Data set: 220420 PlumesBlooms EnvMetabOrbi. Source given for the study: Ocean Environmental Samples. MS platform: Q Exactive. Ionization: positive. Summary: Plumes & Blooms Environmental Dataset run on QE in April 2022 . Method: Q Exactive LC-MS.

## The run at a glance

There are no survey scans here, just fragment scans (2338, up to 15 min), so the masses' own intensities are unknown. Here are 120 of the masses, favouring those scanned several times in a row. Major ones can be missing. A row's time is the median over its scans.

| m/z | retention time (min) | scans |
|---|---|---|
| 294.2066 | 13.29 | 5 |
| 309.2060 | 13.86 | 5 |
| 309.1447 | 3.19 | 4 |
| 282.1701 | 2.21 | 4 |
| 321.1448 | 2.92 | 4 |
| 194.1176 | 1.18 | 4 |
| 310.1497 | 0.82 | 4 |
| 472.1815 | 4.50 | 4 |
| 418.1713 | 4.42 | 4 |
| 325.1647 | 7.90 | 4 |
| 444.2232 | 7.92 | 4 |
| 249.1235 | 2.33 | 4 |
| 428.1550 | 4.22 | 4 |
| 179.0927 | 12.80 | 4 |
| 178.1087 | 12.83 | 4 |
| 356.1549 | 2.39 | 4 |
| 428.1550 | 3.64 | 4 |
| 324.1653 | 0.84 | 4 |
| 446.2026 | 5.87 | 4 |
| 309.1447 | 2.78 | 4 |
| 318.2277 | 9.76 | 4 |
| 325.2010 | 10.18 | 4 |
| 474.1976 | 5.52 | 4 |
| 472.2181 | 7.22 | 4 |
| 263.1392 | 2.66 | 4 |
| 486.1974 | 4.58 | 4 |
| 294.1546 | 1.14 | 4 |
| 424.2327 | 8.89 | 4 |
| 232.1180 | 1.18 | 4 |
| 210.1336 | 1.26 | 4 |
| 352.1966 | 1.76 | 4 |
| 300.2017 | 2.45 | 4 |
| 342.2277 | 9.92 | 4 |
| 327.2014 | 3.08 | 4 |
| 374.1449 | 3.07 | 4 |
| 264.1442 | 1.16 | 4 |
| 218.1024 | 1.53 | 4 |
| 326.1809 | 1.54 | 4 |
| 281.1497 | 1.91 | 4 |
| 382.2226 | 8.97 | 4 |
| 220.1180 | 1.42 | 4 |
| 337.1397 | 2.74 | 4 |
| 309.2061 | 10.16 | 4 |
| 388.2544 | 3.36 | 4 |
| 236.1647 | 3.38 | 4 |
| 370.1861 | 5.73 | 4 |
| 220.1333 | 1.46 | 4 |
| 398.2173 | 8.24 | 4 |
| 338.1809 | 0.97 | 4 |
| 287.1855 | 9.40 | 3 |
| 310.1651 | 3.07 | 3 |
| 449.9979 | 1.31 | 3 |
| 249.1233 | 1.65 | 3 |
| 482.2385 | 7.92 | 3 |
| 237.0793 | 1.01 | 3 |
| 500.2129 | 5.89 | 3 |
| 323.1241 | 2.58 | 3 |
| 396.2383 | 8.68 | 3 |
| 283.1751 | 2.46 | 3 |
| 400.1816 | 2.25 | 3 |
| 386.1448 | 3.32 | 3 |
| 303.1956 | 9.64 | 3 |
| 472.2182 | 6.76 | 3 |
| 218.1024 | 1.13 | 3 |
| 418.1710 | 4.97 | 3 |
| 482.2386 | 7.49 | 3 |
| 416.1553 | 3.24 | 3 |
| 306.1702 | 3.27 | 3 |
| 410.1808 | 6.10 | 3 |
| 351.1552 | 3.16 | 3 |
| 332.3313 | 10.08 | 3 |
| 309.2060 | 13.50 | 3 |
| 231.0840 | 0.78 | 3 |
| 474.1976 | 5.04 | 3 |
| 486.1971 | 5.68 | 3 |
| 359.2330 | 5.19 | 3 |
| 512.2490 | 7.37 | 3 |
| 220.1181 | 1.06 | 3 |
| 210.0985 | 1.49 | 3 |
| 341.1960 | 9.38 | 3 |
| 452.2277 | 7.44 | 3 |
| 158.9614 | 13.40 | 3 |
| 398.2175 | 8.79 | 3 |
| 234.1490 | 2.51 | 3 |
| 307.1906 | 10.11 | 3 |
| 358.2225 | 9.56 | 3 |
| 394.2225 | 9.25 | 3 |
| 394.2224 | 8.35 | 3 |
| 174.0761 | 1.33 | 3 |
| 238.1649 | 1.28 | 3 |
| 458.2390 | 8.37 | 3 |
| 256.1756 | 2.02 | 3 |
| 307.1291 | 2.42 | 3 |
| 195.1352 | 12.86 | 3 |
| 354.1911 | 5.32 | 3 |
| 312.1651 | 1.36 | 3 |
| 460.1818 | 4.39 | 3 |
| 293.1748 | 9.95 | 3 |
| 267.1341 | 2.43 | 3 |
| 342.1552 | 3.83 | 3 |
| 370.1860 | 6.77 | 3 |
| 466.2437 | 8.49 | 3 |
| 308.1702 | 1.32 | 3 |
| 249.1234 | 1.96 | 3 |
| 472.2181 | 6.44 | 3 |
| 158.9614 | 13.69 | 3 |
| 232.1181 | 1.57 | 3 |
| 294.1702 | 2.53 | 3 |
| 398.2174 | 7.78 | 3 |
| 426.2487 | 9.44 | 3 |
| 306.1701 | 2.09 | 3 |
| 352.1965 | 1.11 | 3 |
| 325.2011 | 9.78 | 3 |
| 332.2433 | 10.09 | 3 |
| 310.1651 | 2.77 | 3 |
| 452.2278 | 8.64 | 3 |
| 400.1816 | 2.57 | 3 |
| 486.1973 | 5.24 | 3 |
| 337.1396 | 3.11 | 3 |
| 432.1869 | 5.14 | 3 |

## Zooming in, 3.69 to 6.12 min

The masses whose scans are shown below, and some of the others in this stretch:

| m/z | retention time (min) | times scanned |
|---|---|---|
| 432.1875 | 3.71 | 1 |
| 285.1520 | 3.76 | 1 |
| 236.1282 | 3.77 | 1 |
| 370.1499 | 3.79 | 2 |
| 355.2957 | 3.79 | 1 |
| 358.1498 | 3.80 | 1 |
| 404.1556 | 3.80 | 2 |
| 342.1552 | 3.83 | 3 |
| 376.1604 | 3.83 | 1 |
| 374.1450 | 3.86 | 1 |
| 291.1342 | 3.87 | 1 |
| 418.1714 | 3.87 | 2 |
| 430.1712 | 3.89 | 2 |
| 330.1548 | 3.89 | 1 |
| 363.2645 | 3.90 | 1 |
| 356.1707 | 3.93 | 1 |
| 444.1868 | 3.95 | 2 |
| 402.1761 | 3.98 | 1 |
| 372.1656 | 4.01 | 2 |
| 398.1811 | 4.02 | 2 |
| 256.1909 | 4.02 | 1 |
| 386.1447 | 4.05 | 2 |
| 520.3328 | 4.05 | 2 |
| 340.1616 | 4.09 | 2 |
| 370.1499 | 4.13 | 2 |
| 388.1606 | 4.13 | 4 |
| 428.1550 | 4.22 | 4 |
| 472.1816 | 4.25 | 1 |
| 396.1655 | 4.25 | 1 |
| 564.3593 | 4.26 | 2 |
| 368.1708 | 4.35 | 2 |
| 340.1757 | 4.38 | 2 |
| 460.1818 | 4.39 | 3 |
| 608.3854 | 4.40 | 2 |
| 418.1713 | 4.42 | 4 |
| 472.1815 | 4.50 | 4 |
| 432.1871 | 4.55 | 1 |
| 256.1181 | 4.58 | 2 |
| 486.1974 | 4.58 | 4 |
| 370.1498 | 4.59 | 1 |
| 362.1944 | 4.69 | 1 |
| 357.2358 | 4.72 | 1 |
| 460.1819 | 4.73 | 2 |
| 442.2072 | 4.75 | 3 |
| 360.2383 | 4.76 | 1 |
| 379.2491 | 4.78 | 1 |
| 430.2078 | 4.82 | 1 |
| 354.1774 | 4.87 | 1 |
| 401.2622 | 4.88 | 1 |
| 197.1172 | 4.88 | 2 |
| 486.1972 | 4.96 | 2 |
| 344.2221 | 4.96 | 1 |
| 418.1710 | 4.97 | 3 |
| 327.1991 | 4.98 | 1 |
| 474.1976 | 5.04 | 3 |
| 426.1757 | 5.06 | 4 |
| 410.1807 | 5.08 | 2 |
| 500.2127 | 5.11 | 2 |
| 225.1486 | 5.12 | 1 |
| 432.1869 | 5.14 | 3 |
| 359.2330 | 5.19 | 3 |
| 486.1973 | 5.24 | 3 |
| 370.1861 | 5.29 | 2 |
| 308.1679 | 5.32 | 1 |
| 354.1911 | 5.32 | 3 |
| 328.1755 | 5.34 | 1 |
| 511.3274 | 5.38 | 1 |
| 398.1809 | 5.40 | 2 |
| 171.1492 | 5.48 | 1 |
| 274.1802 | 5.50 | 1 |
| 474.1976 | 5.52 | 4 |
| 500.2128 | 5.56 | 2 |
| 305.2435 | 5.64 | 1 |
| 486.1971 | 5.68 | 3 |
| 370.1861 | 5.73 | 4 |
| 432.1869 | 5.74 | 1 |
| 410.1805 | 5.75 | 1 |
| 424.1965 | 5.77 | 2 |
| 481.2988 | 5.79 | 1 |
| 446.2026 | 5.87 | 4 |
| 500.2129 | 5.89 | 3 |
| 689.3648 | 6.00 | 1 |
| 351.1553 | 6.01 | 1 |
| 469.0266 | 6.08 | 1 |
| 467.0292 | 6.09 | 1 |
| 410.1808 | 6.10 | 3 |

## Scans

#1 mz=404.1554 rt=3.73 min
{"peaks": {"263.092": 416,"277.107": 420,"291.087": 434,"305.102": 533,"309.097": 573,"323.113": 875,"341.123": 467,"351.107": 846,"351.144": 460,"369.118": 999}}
Ion C17H26NO10+, likely [M+NH4]+ of C17H22O10; structure open. (p = 0.94).
Peak formulas, by exact mass:
263.092 C14H15O5+
277.107 C15H17O5+
291.087 C15H15O6+
305.102 C16H17O6+
309.097 C15H17O7+
323.113 C16H19O7+
341.123 C16H21O8+ (loss of CH5NO2)
351.107 C17H19O8+ (loss of 2 H2O + NH3)
369.118 C17H21O9+ (loss of H2O + NH3)

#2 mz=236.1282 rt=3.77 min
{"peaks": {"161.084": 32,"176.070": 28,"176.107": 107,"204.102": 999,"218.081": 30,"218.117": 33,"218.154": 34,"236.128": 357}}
Ion C13H18NO3+, likely [M+H]+ of C13H17NO3; structure open. (p = 0.88).
Peak formulas, by exact mass:
176.107 C11H14NO+ (loss of C2H4O2)
204.102 C12H14NO2+ (loss of CH4O)
236.128 precursor

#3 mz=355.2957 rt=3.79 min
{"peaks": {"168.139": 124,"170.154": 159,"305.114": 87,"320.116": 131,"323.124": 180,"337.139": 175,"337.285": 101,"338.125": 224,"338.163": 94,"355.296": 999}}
Losses from the precursor: H2O to 337.285. By mass alone: 170.154 C10H20NO+, 168.139 C10H18NO+. No confident formula. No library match.

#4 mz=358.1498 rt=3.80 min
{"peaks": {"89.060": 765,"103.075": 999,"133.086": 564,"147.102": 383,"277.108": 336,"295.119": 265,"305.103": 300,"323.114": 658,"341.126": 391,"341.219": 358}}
Ion C16H24NO8+, likely [M+NH4]+ of C16H20O8; structure open. (p = 0.99).
Peak formulas, by exact mass:
89.060 C4H9O2+
103.075 C5H11O2+
133.086 C6H13O3+
147.102 C7H15O3+
277.108 C15H17O5+
305.103 C16H17O6+ (loss of 2 H2O + NH3)

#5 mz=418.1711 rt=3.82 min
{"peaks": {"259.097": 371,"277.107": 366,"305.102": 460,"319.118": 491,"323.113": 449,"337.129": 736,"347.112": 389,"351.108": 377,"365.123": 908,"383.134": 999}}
Ion C18H28NO10+, likely [M+NH4]+ of C18H24O10; structure open. (p = 0.95).
Peak formulas, by exact mass:
259.097 C15H15O4+
277.107 C15H17O5+
305.102 C16H17O6+
319.118 C17H19O6+
323.113 C16H19O7+
337.129 C17H21O7+
347.112 C18H19O7+
351.108 C17H19O8+
365.123 C18H21O8+ (loss of 2 H2O + NH3)
383.134 C18H23O9+ (loss of H2O + NH3)

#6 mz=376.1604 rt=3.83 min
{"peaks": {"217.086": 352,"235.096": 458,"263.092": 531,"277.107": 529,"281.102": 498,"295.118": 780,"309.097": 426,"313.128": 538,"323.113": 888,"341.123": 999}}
Composition C16H26NO9+; not identified further. (p = 1.00).
Peak formulas, by exact mass:
217.086 C13H13O3+
235.096 C13H15O4+
263.092 C14H15O5+
277.107 C15H17O5+
281.102 C14H17O6+
295.118 C15H19O6+
309.097 C15H17O7+
313.128 C15H21O7+ (loss of CH5NO2)
323.113 C16H19O7+ (loss of 2 H2O + NH3)
341.123 C16H21O8+ (loss of H2O + NH3)

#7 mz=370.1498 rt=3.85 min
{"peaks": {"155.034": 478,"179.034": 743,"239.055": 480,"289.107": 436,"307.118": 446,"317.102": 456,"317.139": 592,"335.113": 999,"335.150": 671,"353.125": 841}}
Composition C17H24NO8+; not identified further. (p = 0.99).
Peak formulas, by exact mass:
155.034 C7H7O4+
179.034 C9H7O4+ (loss of C8H17NO4)
239.055 C11H11O6+ (loss of C6H13NO2)
289.107 C16H17O5+
307.118 C16H19O6+ (loss of CH5NO2)
317.102 C17H17O6+ (loss of 2 H2O + NH3)
335.113 C17H19O7+ (loss of H2O + NH3)

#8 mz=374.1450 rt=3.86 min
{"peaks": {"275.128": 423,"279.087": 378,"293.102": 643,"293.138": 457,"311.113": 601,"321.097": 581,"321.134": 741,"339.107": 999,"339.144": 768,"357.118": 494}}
Ion C16H24NO9+, likely [M+NH4]+ of C16H20O9; structure open. (p = 1.00).
Peak formulas, by exact mass:
279.087 C14H15O6+
293.102 C15H17O6+
311.113 C15H19O7+ (loss of CH5NO2)
321.097 C16H17O7+ (loss of 2 H2O + NH3)
339.107 C16H19O8+ (loss of H2O + NH3)
357.118 C16H21O9+ (loss of NH3)

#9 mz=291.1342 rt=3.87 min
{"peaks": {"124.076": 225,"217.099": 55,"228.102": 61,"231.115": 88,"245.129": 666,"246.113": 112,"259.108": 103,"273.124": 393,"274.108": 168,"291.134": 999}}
Composition C15H19N2O4+; not identified further. (p = 1.00).
Peak formulas, by exact mass:
124.076 C7H10NO+ (loss of C8H9NO3)
228.102 C14H14NO2+ (loss of CH5NO2)
245.129 C14H17N2O2+ (loss of CH2O2)
246.113 C14H16NO3+ (loss of CH3NO)
259.108 C14H15N2O3+ (loss of CH4O)
273.124 C15H17N2O3+ (loss of H2O)
274.108 C15H16NO4+ (loss of NH3)
291.134 precursor

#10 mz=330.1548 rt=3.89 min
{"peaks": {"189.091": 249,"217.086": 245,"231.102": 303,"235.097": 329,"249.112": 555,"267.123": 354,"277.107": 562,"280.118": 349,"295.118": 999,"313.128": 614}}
Composition C15H24NO7+; not identified further. (p = 1.00).
Peak formulas, by exact mass:
189.091 C12H13O2+
217.086 C13H13O3+
231.102 C14H15O3+
235.097 C13H15O4+
249.112 C14H17O4+
267.123 C14H19O5+ (loss of CH5NO2)
277.107 C15H17O5+ (loss of 2 H2O + NH3)
280.118 C14H18NO5+
295.118 C15H19O6+ (loss of H2O + NH3)
313.128 C15H21O7+ (loss of NH3)

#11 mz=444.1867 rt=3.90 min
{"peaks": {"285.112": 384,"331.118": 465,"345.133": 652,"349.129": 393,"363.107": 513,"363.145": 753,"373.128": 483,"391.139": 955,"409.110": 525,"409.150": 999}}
Ion C20H30NO10+, likely [M+NH4]+ of C20H26O10; structure open. (p = 0.92).
Peak formulas, by exact mass:
285.112 C17H17O4+
331.118 C18H19O6+
345.133 C19H21O6+
349.129 C18H21O7+
363.107 C18H19O8+
363.145 C19H23O7+
373.128 C20H21O7+
391.139 C20H23O8+ (loss of 2 H2O + NH3)
409.150 C20H25O9+ (loss of H2O + NH3)

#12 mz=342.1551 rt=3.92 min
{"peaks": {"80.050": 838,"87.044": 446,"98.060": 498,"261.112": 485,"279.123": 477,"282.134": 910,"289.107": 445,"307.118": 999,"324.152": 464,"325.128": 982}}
Composition C16H24NO7+; not identified further. (p = 1.00).
Peak formulas, by exact mass:
80.050 C5H6N+
87.044 C4H7O2+
98.060 C5H8NO+
261.112 C15H17O4+
279.123 C15H19O5+ (loss of CH5NO2)
282.134 C14H20NO5+ (loss of C2H4O2)
289.107 C16H17O5+ (loss of 2 H2O + NH3)
307.118 C16H19O6+ (loss of H2O + NH3)
325.128 C16H21O7+ (loss of NH3)

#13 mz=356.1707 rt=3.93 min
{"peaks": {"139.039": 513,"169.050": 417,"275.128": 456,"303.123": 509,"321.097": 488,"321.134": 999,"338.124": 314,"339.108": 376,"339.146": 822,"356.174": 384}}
Ion C17H26NO7+, likely [M+NH4]+ of C17H22O7; structure open. (p = 0.95).
Peak formulas, by exact mass:
139.039 C7H7O3+
169.050 C8H9O4+ (loss of C9H17NO3)
275.128 C16H19O4+
303.123 C17H19O5+ (loss of 2 H2O + NH3)
321.134 C17H21O6+ (loss of H2O + NH3)
356.174 precursor

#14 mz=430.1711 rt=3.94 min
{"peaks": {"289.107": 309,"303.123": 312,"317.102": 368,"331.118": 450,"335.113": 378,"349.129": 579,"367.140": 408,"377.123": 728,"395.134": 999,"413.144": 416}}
Ion C19H28NO10+, likely [M+NH4]+ of C19H24O10; structure open. (p = 0.95).
Peak formulas, by exact mass:
289.107 C16H17O5+
303.123 C17H19O5+
317.102 C17H17O6+
331.118 C18H19O6+
335.113 C17H19O7+
349.129 C18H21O7+
367.140 C18H23O8+ (loss of CH5NO2)
377.123 C19H21O8+ (loss of 2 H2O + NH3)
395.134 C19H23O9+ (loss of H2O + NH3)
413.144 C19H25O10+ (loss of NH3)

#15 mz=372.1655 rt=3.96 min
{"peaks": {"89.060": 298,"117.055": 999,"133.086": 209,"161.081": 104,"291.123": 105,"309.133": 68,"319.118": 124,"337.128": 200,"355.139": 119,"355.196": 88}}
Ion C17H26NO8+, likely [M+NH4]+ of C17H22O8; structure open. (p = 0.90).
Peak formulas, by exact mass:
89.060 C4H9O2+
117.055 C5H9O3+
133.086 C6H13O3+
161.081 C7H13O4+
291.123 C16H19O5+
309.133 C16H21O6+ (loss of CH5NO2)
319.118 C17H19O6+ (loss of 2 H2O + NH3)
337.128 C17H21O7+ (loss of H2O + NH3)
355.139 C17H23O8+ (loss of NH3)

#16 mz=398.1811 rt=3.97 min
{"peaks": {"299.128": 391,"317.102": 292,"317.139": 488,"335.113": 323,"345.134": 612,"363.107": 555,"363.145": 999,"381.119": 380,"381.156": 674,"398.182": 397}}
Ion C19H28NO8+, likely [M+NH4]+ of C19H24O8; structure open. (p = 0.97).
Peak formulas, by exact mass:
299.128 C18H19O4+
317.102 C17H17O6+
317.139 C18H21O5+
335.113 C17H19O7+
345.134 C19H21O6+ (loss of 2 H2O + NH3)
363.145 C19H23O7+ (loss of H2O + NH3)
398.182 precursor

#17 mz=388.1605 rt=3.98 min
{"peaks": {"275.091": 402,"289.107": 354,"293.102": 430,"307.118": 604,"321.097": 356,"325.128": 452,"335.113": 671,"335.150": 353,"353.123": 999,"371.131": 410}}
Ion C17H26NO9+, likely [M+NH4]+ of C17H22O9; structure open. (p = 0.97). Likely class: Prenol lipids.
Peak formulas, by exact mass:
275.091 C15H15O5+
289.107 C16H17O5+
293.102 C15H17O6+
307.118 C16H19O6+
321.097 C16H17O7+
325.128 C16H21O7+ (loss of CH5NO2)
335.113 C17H19O7+ (loss of 2 H2O + NH3)
353.123 C17H21O8+ (loss of H2O + NH3)

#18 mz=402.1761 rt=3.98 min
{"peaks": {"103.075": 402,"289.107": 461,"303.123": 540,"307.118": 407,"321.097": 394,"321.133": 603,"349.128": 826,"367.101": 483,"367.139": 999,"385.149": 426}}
Ion C18H28NO9+, likely [M+NH4]+ of C18H24O9; structure open. (p = 0.97).
Peak formulas, by exact mass:
103.075 C5H11O2+
289.107 C16H17O5+
303.123 C17H19O5+
307.118 C16H19O6+
321.097 C16H17O7+
321.133 C17H21O6+
349.128 C18H21O7+ (loss of 2 H2O + NH3)
367.139 C18H23O8+ (loss of H2O + NH3)
385.149 C18H25O9+ (loss of NH3)

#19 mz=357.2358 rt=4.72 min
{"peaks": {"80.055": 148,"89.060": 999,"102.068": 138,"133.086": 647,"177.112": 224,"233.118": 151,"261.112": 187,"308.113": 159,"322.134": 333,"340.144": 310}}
By mass alone: 133.086 C6H13O3+, 89.060 C4H9O2+. Often a marker: 133.086 (polyethylene glycol unit), 89.060 (polyethylene glycol unit); isomers are possible. No confident formula. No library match.

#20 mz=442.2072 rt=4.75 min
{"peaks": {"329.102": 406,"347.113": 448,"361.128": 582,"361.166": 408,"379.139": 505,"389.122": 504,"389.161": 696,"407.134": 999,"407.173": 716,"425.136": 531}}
Ion C21H32NO9+, likely [M+NH4]+ of C21H28O9; structure open. (p = 0.98).
Peak formulas, by exact mass:
329.102 C18H17O6+
347.113 C18H19O7+
361.128 C19H21O7+
361.166 C20H25O6+
379.139 C19H23O8+
389.161 C21H25O7+ (loss of 2 H2O + NH3)

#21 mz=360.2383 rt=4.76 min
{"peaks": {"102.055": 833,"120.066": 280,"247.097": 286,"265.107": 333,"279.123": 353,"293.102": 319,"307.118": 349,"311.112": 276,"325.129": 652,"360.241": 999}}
By mass alone: 120.066 C4H10NO3+, 102.055 C4H8NO2+. No confident formula. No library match.

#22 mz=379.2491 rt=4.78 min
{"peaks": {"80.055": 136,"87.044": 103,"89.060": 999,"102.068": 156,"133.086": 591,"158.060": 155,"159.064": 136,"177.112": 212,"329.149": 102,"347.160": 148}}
Tentative composition C22H35O5+. (p = 0.74).
Peak formulas, by exact mass:
87.044 C4H7O2+

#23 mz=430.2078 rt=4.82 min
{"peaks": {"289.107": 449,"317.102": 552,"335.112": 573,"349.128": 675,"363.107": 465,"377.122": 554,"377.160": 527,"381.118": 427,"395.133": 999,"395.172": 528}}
Ion C20H32NO9+, likely [M+NH4]+ of C20H28O9; structure open. (p = 0.76).
Peak formulas, by exact mass:
317.102 C17H17O6+
335.112 C17H19O7+
349.128 C18H21O7+
377.160 C20H25O7+ (loss of 2 H2O + NH3)

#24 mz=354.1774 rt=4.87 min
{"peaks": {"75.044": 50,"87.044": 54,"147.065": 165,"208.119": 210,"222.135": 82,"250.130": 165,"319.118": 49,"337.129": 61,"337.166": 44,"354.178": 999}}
Losses from the precursor: C5H8O4 to 222.135, C6H10O4 to 208.119. By mass alone: 147.065 C6H11O4+, 87.044 C4H7O2+, 75.044 C3H7O2+. No confident formula. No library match.

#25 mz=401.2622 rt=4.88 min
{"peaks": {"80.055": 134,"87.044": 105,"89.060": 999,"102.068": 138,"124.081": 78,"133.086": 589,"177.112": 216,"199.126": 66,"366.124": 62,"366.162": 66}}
By mass alone: 133.086 C6H13O3+, 89.060 C4H9O2+, 87.044 C4H7O2+. Often a marker: 133.086 (polyethylene glycol unit), 89.060 (polyethylene glycol unit); isomers are possible. No confident formula. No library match.

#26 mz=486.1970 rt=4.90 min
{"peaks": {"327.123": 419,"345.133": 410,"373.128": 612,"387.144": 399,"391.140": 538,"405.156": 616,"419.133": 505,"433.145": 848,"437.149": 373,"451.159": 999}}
Ion C22H32NO11+, likely [M+NH4]+ of C22H28O11; structure open. (p = 0.97).
Peak formulas, by exact mass:
327.123 C19H19O5+
345.133 C19H21O6+
373.128 C20H21O7+
387.144 C21H23O7+
391.140 C20H23O8+
419.133 C21H23O9+

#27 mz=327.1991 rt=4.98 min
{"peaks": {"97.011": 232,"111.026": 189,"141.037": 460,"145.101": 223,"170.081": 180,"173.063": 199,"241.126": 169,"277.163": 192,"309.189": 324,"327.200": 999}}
Composition C18H31O3S+; not identified further. (p = 0.95).
Peak formulas, by exact mass:
97.011 C5H5S+
111.026 C6H7S+
141.037 C7H9OS+ (loss of C11H22O2)
145.101 C11H13+
173.063 C8H13O2S+ (loss of C10H18O)
241.126 C13H21O2S+ (loss of C5H10O)
277.163 C17H25OS+
309.189 C18H29O2S+ (loss of H2O)
327.200 precursor

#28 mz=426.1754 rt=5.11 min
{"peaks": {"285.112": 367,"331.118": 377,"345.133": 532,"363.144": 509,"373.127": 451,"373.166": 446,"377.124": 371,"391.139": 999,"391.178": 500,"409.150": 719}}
Ion C20H28NO9+, likely [M+NH4]+ of C20H24O9; structure open. (p = 0.98).
Peak formulas, by exact mass:
285.112 C17H17O4+
331.118 C18H19O6+
345.133 C19H21O6+
363.144 C19H23O7+ (loss of CH5NO2)
377.124 C19H21O8+
391.139 C20H23O8+ (loss of H2O + NH3)
409.150 C20H25O9+ (loss of NH3)

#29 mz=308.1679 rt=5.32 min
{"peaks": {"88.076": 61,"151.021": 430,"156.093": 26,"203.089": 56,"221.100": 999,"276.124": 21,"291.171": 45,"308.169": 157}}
Composition C17H26NO2S+; not identified further. (p = 0.97).
Peak formulas, by exact mass:
88.076 C4H10NO+
151.021 C8H7OS+ (loss of C9H19NO)
203.089 C13H15S+ (loss of C4H11NO2)
221.100 C13H17OS+ (loss of C4H9NO)
308.169 precursor

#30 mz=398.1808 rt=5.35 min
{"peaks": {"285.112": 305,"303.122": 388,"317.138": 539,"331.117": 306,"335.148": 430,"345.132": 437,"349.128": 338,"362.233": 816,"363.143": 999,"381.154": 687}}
Composition C19H28NO8+; not identified further. (p = 1.00).
Peak formulas, by exact mass:
285.112 C17H17O4+
303.122 C17H19O5+
335.148 C18H23O6+ (loss of CH5NO2)
349.128 C18H21O7+
381.154 C19H25O8+ (loss of NH3)

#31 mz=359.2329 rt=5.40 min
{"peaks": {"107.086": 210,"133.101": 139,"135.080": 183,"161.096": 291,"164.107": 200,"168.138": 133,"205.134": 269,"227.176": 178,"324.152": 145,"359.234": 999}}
Tentative composition C21H31N2O3+. (p = 0.75).
Peak formulas, by exact mass:
107.086 C8H11+
133.101 C10H13+
135.080 C9H11O+
161.096 C11H13O+ (loss of C10H18N2O2)
164.107 C10H14NO+ (loss of C11H17NO2)
168.138 C10H18NO+ (loss of C11H13NO2)
205.134 C12H17N2O+ (loss of C9H14O2)
227.176 C12H23N2O2+ (loss of C9H8O)
359.234 precursor

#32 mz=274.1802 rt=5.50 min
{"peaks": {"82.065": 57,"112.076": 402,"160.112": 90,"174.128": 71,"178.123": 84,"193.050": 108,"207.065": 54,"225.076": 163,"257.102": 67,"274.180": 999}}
Composition C17H24NO2+; not identified further. (p = 0.91).
Peak formulas, by exact mass:
82.065 C5H8N+ (loss of C12H16O2)
112.076 C6H10NO+ (loss of C11H14O)
160.112 C11H14N+ (loss of C6H10O2)
174.128 C12H16N+ (loss of C5H8O2)
178.123 C11H16NO+ (loss of C6H8O)
274.180 precursor

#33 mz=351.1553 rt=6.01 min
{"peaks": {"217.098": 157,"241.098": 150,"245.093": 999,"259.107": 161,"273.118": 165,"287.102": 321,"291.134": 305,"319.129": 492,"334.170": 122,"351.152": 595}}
Losses from the precursor: CH4O to 319.129, C2H4O2 to 291.134. Formula candidates: C17H23N2O6+ 0.77. If right, neutral C17H22N2O6, [M+H]+. Under C17H23N2O6+: assigned product ions: 319.129 C16H19N2O5+, 291.134 C15H19N2O4+, 287.102 C15H15N2O4+, 245.093 C13H13N2O3+, 241.098 C14H13N2O2+, 217.098 C12H13N2O2+. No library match.

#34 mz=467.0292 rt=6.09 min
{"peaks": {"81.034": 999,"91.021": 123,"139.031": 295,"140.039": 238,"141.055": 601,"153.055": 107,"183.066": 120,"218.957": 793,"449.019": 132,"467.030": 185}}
Losses from the precursor: H2O to 449.019. By mass alone: 153.055 C8H9O3+, 141.055 C7H9O3+, 81.034 C5H5O+. No confident formula. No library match.

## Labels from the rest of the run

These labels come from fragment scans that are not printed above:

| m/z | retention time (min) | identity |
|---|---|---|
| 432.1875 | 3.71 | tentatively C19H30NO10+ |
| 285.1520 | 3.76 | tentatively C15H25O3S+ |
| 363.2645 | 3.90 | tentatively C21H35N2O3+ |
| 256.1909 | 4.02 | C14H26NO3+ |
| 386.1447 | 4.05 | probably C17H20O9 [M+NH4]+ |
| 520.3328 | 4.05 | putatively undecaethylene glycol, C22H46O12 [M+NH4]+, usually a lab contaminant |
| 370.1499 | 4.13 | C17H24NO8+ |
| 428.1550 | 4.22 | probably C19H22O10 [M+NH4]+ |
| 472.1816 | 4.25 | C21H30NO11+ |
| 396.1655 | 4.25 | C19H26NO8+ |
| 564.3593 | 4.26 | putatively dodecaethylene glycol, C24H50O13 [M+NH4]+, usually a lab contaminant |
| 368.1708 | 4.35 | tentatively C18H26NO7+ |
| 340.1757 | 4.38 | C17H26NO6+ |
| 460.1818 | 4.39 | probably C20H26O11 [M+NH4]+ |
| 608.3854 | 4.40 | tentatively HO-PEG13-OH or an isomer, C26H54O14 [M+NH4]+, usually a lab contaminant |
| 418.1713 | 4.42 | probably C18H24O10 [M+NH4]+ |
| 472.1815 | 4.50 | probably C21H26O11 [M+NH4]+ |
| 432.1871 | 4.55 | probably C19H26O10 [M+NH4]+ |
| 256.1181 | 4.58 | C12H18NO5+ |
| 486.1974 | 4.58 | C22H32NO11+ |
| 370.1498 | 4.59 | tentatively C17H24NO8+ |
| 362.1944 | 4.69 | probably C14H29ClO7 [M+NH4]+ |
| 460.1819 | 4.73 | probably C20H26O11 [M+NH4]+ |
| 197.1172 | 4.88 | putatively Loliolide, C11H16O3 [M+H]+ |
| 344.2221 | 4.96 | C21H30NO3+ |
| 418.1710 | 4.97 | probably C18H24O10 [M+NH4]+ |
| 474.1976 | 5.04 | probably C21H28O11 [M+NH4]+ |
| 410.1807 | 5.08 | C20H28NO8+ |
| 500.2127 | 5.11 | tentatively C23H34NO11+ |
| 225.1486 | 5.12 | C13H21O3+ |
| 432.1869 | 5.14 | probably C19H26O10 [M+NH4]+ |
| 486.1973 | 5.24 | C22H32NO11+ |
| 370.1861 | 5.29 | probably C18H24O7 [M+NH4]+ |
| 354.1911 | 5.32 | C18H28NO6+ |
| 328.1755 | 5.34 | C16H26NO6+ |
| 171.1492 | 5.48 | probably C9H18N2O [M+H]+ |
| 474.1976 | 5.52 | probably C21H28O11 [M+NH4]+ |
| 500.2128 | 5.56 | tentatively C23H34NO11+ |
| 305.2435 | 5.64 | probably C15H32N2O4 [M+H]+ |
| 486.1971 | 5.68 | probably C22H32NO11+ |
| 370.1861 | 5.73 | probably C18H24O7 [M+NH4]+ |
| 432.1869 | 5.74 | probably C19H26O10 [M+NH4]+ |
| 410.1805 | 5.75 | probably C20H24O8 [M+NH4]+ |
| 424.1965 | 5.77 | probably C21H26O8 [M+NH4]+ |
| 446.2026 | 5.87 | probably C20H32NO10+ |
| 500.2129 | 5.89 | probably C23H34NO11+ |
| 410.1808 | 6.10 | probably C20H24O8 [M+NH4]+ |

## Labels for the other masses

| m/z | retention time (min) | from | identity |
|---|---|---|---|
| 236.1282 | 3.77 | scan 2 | probably C13H17NO3 [M+H]+ |
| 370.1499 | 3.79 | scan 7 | C17H24NO8+ |
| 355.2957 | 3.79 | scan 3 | unknown |
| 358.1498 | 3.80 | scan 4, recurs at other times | probably C16H20O8 [M+NH4]+ (perhaps background, or a peak's tail) |
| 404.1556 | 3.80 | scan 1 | probably C17H22O10 [M+NH4]+ |
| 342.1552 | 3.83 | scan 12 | C16H24NO7+ |
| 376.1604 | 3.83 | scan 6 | C16H26NO9+ |
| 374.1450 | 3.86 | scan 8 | probably C16H20O9 [M+NH4]+ |
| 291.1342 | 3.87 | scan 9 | C15H19N2O4+ |
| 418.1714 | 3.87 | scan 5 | probably C18H24O10 [M+NH4]+ |
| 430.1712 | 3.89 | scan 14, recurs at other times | probably C19H24O10 [M+NH4]+ (perhaps background, or a peak's tail) |
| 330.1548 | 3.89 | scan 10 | C15H24NO7+ |
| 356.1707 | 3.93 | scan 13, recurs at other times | probably C17H22O7 [M+NH4]+ (perhaps background, or a peak's tail) |
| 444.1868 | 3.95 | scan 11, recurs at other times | probably C20H26O10 [M+NH4]+ (perhaps background, or a peak's tail) |
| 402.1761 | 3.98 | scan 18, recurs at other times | probably C18H24O9 [M+NH4]+ (perhaps background, or a peak's tail) |
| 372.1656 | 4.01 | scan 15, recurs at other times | probably C17H22O8 [M+NH4]+ (perhaps background, or a peak's tail) |
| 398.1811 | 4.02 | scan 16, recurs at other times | probably C19H24O8 [M+NH4]+ (perhaps background, or a peak's tail) |
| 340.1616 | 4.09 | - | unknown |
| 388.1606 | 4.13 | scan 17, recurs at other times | probably C17H22O9 [M+NH4]+ (perhaps background, or a peak's tail) |
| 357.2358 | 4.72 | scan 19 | unknown |
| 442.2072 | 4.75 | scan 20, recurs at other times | probably C21H28O9 [M+NH4]+ (perhaps background, or a peak's tail) |
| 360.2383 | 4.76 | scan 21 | unknown |
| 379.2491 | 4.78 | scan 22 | tentatively C22H35O5+ |
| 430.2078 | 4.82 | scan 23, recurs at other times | probably C20H28O9 [M+NH4]+ (perhaps background, or a peak's tail) |
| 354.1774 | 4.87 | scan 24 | unknown |
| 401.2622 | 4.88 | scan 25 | unknown |
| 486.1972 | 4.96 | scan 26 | probably C22H28O11 [M+NH4]+ |
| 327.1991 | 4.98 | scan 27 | C18H31O3S+ |
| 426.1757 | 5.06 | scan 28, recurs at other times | probably C20H24O9 [M+NH4]+ (perhaps background, or a peak's tail) |
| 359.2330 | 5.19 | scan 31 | tentatively C21H31N2O3+ |
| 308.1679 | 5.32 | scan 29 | C17H26NO2S+ |
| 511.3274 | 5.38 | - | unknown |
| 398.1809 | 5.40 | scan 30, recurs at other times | C19H28NO8+ (perhaps background, or a peak's tail) |
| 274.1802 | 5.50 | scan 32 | C17H24NO2+ |
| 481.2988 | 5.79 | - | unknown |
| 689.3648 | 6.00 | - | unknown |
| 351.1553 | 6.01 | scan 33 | unknown |
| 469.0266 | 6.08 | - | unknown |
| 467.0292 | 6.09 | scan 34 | unknown |